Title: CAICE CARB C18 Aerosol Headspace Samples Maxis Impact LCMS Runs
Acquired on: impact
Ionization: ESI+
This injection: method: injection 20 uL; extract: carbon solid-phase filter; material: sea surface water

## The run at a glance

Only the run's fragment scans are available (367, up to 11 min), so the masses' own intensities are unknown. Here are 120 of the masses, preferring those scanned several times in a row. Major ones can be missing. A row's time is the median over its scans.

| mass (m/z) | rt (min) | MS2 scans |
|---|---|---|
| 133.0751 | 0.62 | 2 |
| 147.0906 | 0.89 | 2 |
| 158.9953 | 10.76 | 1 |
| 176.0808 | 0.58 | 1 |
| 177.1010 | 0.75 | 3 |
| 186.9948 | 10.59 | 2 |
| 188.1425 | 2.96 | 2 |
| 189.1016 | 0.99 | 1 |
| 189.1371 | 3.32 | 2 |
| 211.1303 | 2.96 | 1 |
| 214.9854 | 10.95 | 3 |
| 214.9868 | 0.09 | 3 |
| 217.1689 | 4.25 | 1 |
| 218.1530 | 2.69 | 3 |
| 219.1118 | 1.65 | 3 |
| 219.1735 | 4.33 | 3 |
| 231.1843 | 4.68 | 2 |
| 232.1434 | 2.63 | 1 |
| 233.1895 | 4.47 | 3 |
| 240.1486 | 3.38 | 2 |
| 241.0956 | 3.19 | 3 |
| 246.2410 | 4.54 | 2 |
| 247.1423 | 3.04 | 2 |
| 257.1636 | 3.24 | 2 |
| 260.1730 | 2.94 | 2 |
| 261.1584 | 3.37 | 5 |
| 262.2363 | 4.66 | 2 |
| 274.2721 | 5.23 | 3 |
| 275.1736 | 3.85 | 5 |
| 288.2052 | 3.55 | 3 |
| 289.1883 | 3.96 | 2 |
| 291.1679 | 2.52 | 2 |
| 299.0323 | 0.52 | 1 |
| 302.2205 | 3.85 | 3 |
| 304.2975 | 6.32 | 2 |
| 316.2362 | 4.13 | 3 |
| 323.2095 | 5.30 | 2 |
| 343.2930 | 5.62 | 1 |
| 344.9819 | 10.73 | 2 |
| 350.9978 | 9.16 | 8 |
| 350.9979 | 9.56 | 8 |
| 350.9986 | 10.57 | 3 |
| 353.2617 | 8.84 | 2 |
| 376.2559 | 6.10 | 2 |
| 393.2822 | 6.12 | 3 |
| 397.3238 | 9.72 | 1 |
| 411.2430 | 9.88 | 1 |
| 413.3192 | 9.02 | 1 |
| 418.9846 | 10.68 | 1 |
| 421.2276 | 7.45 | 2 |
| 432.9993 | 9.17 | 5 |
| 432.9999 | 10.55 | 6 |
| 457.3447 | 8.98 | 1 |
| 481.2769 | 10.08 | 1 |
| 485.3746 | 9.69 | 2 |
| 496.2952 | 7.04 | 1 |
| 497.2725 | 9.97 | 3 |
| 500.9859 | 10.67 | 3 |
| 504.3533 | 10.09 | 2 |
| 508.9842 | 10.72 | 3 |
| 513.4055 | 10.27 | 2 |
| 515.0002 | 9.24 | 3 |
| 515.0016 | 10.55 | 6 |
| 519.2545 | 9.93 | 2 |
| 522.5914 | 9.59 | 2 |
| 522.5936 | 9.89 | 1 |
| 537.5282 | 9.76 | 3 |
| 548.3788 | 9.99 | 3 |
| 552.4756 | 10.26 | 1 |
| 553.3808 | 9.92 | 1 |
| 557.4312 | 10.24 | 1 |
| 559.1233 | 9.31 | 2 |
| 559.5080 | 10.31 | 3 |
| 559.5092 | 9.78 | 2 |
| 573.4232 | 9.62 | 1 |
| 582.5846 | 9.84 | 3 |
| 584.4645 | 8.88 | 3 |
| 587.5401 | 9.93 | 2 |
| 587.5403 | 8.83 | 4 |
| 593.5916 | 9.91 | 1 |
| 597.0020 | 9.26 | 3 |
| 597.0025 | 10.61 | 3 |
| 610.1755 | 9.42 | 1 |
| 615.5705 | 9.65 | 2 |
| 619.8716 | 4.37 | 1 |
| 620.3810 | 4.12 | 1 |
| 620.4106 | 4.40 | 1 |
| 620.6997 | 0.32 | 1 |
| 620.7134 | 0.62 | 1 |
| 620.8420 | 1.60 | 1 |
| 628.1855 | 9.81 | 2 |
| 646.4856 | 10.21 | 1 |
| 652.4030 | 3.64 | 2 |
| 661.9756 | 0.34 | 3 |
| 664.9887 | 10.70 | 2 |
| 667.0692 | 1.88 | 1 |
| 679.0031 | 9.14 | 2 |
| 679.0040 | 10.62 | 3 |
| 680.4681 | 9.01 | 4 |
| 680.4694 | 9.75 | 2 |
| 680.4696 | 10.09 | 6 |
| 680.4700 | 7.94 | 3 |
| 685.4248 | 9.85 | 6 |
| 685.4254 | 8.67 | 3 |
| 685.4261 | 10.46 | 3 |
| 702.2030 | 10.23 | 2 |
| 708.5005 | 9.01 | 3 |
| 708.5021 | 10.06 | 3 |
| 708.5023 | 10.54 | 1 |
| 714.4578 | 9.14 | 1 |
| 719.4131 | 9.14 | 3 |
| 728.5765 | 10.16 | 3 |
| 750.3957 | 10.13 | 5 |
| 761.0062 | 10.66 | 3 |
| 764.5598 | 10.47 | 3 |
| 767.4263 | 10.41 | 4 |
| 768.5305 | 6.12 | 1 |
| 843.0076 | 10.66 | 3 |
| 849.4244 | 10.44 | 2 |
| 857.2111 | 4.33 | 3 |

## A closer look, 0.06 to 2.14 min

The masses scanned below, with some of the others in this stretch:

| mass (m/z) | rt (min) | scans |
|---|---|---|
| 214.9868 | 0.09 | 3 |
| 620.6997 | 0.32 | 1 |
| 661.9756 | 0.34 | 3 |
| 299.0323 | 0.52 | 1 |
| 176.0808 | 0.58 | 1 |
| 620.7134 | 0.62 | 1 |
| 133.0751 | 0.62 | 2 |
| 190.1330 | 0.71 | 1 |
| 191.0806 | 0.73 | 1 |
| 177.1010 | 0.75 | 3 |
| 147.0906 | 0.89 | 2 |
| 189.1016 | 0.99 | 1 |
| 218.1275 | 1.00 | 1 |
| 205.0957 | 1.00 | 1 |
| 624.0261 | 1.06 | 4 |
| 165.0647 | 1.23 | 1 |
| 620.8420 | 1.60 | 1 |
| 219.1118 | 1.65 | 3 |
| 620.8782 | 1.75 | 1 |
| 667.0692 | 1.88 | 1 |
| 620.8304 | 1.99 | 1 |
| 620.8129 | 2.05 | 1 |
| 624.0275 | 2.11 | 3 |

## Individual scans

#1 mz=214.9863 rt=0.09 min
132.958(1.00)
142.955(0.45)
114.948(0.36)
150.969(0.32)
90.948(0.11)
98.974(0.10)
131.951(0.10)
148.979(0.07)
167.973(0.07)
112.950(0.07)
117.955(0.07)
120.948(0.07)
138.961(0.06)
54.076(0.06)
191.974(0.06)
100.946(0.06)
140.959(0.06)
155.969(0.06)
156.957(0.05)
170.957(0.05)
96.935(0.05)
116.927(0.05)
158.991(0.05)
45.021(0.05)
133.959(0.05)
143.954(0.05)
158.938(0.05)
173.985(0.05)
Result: Likely inorganic or metal-containing ion. This scan alone may not settle the call. Estimated probability 0.78.

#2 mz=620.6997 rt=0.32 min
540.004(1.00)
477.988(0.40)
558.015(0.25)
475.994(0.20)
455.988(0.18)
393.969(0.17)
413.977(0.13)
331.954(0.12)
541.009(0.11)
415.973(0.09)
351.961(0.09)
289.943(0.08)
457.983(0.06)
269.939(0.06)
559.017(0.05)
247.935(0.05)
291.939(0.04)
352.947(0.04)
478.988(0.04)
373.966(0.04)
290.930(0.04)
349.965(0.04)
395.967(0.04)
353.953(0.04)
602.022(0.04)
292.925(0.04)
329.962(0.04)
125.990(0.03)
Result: Likely inorganic or metal-containing ion. Estimated probability 0.80.

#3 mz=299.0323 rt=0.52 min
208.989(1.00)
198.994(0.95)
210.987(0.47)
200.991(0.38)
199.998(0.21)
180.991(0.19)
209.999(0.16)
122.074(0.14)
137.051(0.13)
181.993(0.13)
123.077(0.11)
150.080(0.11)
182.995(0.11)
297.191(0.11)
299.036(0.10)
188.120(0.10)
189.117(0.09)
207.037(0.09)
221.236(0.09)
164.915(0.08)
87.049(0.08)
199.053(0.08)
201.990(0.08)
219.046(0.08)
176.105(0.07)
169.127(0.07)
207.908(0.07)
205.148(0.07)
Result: No annotation.

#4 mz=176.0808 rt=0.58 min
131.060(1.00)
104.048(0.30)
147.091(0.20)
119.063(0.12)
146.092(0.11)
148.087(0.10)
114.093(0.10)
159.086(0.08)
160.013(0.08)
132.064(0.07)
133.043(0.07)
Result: Best ion formula, uncertain: C9H10N3O+. The call may need more than this one scan. Estimated probability 0.55.
Peak assignments:
- 148.087: C8H10N3+ (CO lost)
- 131.060: C8H7N2+ (CH3NO lost)
- 104.048: C7H6N+ (C2H4N2O lost)
Possible structures for C9H9N3O [M+H]+ (probability):
- N-(1H-benzimidazol-2-ylmethyl)formamide, O=CNCc1nc2ccccc2[nH]1: 0.20
- not listed: 0.80

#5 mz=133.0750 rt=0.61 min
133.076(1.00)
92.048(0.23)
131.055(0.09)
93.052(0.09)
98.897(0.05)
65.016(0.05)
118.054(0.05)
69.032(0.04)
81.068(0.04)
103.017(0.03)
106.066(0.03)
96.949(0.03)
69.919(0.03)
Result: Best ion formula, uncertain: C8H9N2+.

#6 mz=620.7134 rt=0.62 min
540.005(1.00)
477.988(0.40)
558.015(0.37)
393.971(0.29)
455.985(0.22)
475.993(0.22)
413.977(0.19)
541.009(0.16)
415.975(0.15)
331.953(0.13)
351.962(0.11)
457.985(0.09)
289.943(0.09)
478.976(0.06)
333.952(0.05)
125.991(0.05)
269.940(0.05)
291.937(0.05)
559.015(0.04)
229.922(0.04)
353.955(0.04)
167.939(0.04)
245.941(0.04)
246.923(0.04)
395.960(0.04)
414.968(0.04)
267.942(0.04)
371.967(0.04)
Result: Likely inorganic or metal-containing ion. Estimated probability 0.80.

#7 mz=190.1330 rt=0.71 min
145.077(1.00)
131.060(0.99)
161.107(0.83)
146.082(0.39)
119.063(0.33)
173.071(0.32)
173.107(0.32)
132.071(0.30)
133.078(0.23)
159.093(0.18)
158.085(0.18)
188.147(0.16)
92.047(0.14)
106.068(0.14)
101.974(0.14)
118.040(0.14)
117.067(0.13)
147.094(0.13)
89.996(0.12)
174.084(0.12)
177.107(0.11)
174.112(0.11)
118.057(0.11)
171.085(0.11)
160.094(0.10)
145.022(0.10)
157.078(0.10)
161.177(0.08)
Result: C11H16N3+; most likely C11H15N3 as [M+H]+. No structure assigned. Estimated probability 0.92.
Peak assignments:
- 173.107: C11H13N2+ (NH3 lost)
- 161.107: C10H13N2+ (CH3N lost)
- 159.093: C10H11N2+ (CH5N lost)
- 145.077: C9H9N2+ (C2H7N lost)
- 133.078: C8H9N2+ (C3H7N lost)
- 131.060: C8H7N2+ (C3H9N lost)
- 118.040: C6H4N3+ (C5H12 lost)

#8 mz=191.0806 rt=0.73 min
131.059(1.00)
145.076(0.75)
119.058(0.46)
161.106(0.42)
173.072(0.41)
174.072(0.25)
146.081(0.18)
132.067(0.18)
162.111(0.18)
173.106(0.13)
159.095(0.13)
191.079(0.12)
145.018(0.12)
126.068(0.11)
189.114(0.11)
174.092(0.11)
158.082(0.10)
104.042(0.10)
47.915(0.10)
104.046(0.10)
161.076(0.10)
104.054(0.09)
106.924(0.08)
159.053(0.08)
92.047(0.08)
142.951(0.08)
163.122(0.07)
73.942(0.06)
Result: [M+H]+ of C10H10N2O2; best candidate, uncertain: Procodazole, O=C(O)CCc1nc2ccccc2[nH]1. This scan alone may not settle the call. Estimated probability 0.54.
Peak assignments:
- 173.072: C10H9N2O+ (H2O lost)
- 159.053: C9H7N2O+ (CH4O lost)
- 145.076: C9H9N2+ (CH2O2 lost)
- 131.059: C8H7N2+ (C2H4O2 lost)
Possible structures for C10H10N2O2 [M+H]+ (probability):
- Procodazole, O=C(O)CCc1nc2ccccc2[nH]1: 0.54
- not listed: 0.46

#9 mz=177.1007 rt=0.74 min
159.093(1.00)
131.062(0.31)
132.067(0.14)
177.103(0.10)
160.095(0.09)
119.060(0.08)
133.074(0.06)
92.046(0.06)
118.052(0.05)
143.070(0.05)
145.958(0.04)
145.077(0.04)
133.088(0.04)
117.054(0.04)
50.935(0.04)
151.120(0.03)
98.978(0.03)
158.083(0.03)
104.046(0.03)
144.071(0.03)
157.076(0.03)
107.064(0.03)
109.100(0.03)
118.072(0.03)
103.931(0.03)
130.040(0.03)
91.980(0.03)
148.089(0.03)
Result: C10H13N2O+; most likely C10H12N2O as [M+H]+. No structure assigned. This scan alone may not settle the call. Estimated probability 0.84.
Peak assignments:
- 177.103: precursor
- 159.093: C10H11N2+ (H2O lost)
- 145.077: C9H9N2+ (CH4O lost)
- 131.062: C8H7N2+ (C2H6O lost)
- 119.060: C7H7N2+ (C3H6O lost)
Possible structures for C10H12N2O [M+H]+ (probability):
- 3-(1H-benzimidazol-2-yl)propan-1-ol, OCCCc1nc2ccccc2[nH]1: 0.37
- not listed: 0.63

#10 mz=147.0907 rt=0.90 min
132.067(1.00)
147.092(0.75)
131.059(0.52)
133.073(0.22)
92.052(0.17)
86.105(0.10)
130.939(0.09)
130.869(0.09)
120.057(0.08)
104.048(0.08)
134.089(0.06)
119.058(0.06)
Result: Ranked ion formulas (unconfirmed): C9H11N2+ 0.78. If right, neutral C9H10N2, [M+H]+. If C9H11N2+: assigned product ions: 131.059 C8H7N2+, 104.048 C7H6N+.

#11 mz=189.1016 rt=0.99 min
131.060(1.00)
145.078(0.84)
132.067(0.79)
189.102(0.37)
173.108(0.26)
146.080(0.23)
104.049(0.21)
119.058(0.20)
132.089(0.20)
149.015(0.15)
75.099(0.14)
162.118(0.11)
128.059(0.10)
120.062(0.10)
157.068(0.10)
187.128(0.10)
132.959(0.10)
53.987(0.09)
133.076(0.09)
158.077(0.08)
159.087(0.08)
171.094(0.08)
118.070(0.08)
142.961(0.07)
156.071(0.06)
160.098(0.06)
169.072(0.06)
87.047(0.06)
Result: Ion formula C11H13N2O+; adduct and structure open. This scan alone may not settle the call.

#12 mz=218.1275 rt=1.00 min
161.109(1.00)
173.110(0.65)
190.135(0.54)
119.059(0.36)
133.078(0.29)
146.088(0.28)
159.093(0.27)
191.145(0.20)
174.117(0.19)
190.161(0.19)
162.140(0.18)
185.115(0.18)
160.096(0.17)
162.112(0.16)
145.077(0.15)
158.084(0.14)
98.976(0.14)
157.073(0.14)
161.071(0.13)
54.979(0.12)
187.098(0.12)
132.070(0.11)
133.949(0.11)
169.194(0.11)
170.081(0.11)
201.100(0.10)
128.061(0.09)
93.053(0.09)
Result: Best ion formula, uncertain: C12H16N3O+. Estimated probability 0.69.
Peak assignments:
- 201.100: C12H13N2O+ (NH3 lost)
- 190.135: C11H16N3+ (CO lost)
- 161.109: C10H13N2+ (C2H3NO lost)
- 161.071: C9H9N2O+ (C3H7N lost)
- 159.093: C10H11N2+ (C2H5NO lost)
- 145.077: C9H9N2+ (C3H7NO lost)
- 133.078: C8H9N2+ (C4H7NO lost)
- 119.059: C7H7N2+ (C5H9NO lost)

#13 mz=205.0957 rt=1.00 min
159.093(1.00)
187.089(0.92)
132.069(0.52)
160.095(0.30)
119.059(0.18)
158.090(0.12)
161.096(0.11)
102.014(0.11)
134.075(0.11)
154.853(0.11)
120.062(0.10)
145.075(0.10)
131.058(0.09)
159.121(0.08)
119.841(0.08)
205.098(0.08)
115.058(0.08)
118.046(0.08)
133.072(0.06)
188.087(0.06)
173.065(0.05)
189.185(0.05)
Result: Best ion formula, uncertain: C11H13N2O2+. This scan alone may not settle the call.

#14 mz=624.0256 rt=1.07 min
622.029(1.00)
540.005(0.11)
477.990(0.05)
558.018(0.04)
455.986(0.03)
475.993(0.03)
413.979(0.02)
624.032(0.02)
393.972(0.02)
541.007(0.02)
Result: Likely inorganic or metal-containing ion. This scan alone may not settle the call. Estimated probability 0.61.

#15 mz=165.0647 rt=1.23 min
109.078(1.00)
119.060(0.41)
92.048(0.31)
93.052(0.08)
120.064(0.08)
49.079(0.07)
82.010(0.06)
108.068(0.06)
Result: C8H9N2O2+; most likely C8H8N2O2 as [M+H]+. No structure assigned. Estimated probability 0.96.
Peak assignments:
- 119.060: C7H7N2+ (CH2O2 lost)
- 109.078: C6H9N2+ (C2O2 lost)
- 92.048: C6H6N+ (C2H3NO2 lost)
Possible structures for C8H8N2O2 [M+H]+ (probability):
- N-(2-formamidophenyl)formamide, O=CNc1ccccc1NC=O: 0.30
- Nc1ccccc1NC(=O)C=O (in silico): 0.07
- 3-hydroxy-3,4-dihydro-1H-quinoxalin-2-one, O=C1Nc2ccccc2NC1O: 0.03
- not listed: 0.60

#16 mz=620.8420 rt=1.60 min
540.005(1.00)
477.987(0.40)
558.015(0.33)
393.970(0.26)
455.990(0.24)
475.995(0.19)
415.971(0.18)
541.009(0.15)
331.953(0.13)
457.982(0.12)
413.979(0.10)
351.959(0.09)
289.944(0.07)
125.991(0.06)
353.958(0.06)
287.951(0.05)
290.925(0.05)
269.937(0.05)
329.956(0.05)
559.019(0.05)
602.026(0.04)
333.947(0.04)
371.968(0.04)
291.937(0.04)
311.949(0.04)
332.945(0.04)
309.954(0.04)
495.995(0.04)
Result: Likely inorganic or metal-containing ion. Estimated probability 0.80.

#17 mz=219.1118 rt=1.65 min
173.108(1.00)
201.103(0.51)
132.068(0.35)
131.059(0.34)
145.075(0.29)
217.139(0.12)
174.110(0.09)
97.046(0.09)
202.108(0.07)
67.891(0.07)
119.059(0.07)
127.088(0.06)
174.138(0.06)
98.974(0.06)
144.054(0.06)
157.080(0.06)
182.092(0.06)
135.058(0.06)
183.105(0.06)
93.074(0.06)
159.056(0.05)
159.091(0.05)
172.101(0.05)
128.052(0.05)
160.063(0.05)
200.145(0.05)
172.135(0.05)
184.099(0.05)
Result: C12H15N2O2+; most likely C12H14N2O2 as [M+H]+. No structure assigned. This scan alone may not settle the call. Estimated probability 0.93.
Peak assignments:
- 201.103: C12H13N2O+ (H2O lost)
- 173.108: C11H13N2+ (CH2O2 lost)
- 159.091: C10H11N2+ (C2H4O2 lost)
- 159.056: C9H7N2O+ (C3H8O lost)
- 145.075: C9H9N2+ (C3H6O2 lost)
- 131.059: C8H7N2+ (C4H8O2 lost)
- 127.088: C6H11N2O+ (C6H4O lost)
- 119.059: C7H7N2+
Possible structures for C12H14N2O2 [M+H]+ (probability):
- 5-(1H-benzimidazol-2-yl)pentanoic acid, O=C(O)CCCCc1nc2ccccc2[nH]1: 0.48
- 5-pyrazolo[1,5-a]pyridin-2-ylpentanoic acid, O=C(O)CCCCc1cc2ccccn2n1: 0.03
- not listed: 0.49

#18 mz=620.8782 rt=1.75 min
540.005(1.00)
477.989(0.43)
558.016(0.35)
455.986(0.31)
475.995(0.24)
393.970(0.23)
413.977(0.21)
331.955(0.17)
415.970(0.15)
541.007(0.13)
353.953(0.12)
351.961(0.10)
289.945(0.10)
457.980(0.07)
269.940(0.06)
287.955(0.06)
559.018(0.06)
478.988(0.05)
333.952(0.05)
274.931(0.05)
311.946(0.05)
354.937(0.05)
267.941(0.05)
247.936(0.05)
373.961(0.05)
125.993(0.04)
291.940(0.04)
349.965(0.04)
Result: Likely inorganic or metal-containing ion. Estimated probability 0.80.

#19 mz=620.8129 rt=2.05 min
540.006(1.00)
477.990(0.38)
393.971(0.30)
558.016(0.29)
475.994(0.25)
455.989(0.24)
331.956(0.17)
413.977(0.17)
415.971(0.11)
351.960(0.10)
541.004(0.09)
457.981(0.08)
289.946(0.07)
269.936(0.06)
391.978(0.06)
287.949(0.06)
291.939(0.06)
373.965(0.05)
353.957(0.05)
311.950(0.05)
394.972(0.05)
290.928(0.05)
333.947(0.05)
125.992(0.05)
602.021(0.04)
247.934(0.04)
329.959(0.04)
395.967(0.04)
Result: Likely inorganic or metal-containing ion. Estimated probability 0.80.

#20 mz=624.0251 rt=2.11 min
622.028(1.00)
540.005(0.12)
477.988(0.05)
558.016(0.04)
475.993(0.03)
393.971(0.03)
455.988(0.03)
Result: Likely inorganic or metal-containing ion. This scan alone may not settle the call. Estimated probability 0.68.

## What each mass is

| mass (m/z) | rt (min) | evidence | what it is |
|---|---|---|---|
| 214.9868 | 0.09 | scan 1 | probably an inorganic or metal-containing ion |
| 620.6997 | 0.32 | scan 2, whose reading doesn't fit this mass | unlabelled |
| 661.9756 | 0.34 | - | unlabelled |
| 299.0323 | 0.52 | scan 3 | unlabelled |
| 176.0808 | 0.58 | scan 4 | tentatively C9H10N3O+ |
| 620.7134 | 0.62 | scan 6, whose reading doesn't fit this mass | unlabelled |
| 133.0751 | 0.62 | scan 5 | tentatively C8H9N2+ |
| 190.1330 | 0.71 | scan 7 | probably C11H15N3 [M+H]+ |
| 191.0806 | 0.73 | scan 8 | tentatively Procodazole, C10H10N2O2 [M+H]+ |
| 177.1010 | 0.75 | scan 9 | probably C10H12N2O [M+H]+ |
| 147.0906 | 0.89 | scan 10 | unlabelled |
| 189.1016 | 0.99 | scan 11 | probably C11H13N2O+ |
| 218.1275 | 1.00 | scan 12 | tentatively C12H16N3O+ |
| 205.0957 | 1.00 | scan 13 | tentatively C11H13N2O2+ |
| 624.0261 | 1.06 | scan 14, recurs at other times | probably an inorganic or metal-containing ion (perhaps background, or a peak's tail) |
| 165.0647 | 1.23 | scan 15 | probably C8H8N2O2 [M+H]+ |
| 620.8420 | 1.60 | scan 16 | probably an inorganic or metal-containing ion |
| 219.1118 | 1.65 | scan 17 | probably C12H14N2O2 [M+H]+ |
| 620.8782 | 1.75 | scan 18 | probably an inorganic or metal-containing ion |
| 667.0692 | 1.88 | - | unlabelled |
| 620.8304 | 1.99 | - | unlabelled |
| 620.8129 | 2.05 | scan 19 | probably an inorganic or metal-containing ion |
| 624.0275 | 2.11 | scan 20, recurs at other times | probably an inorganic or metal-containing ion (perhaps background, or a peak's tail) |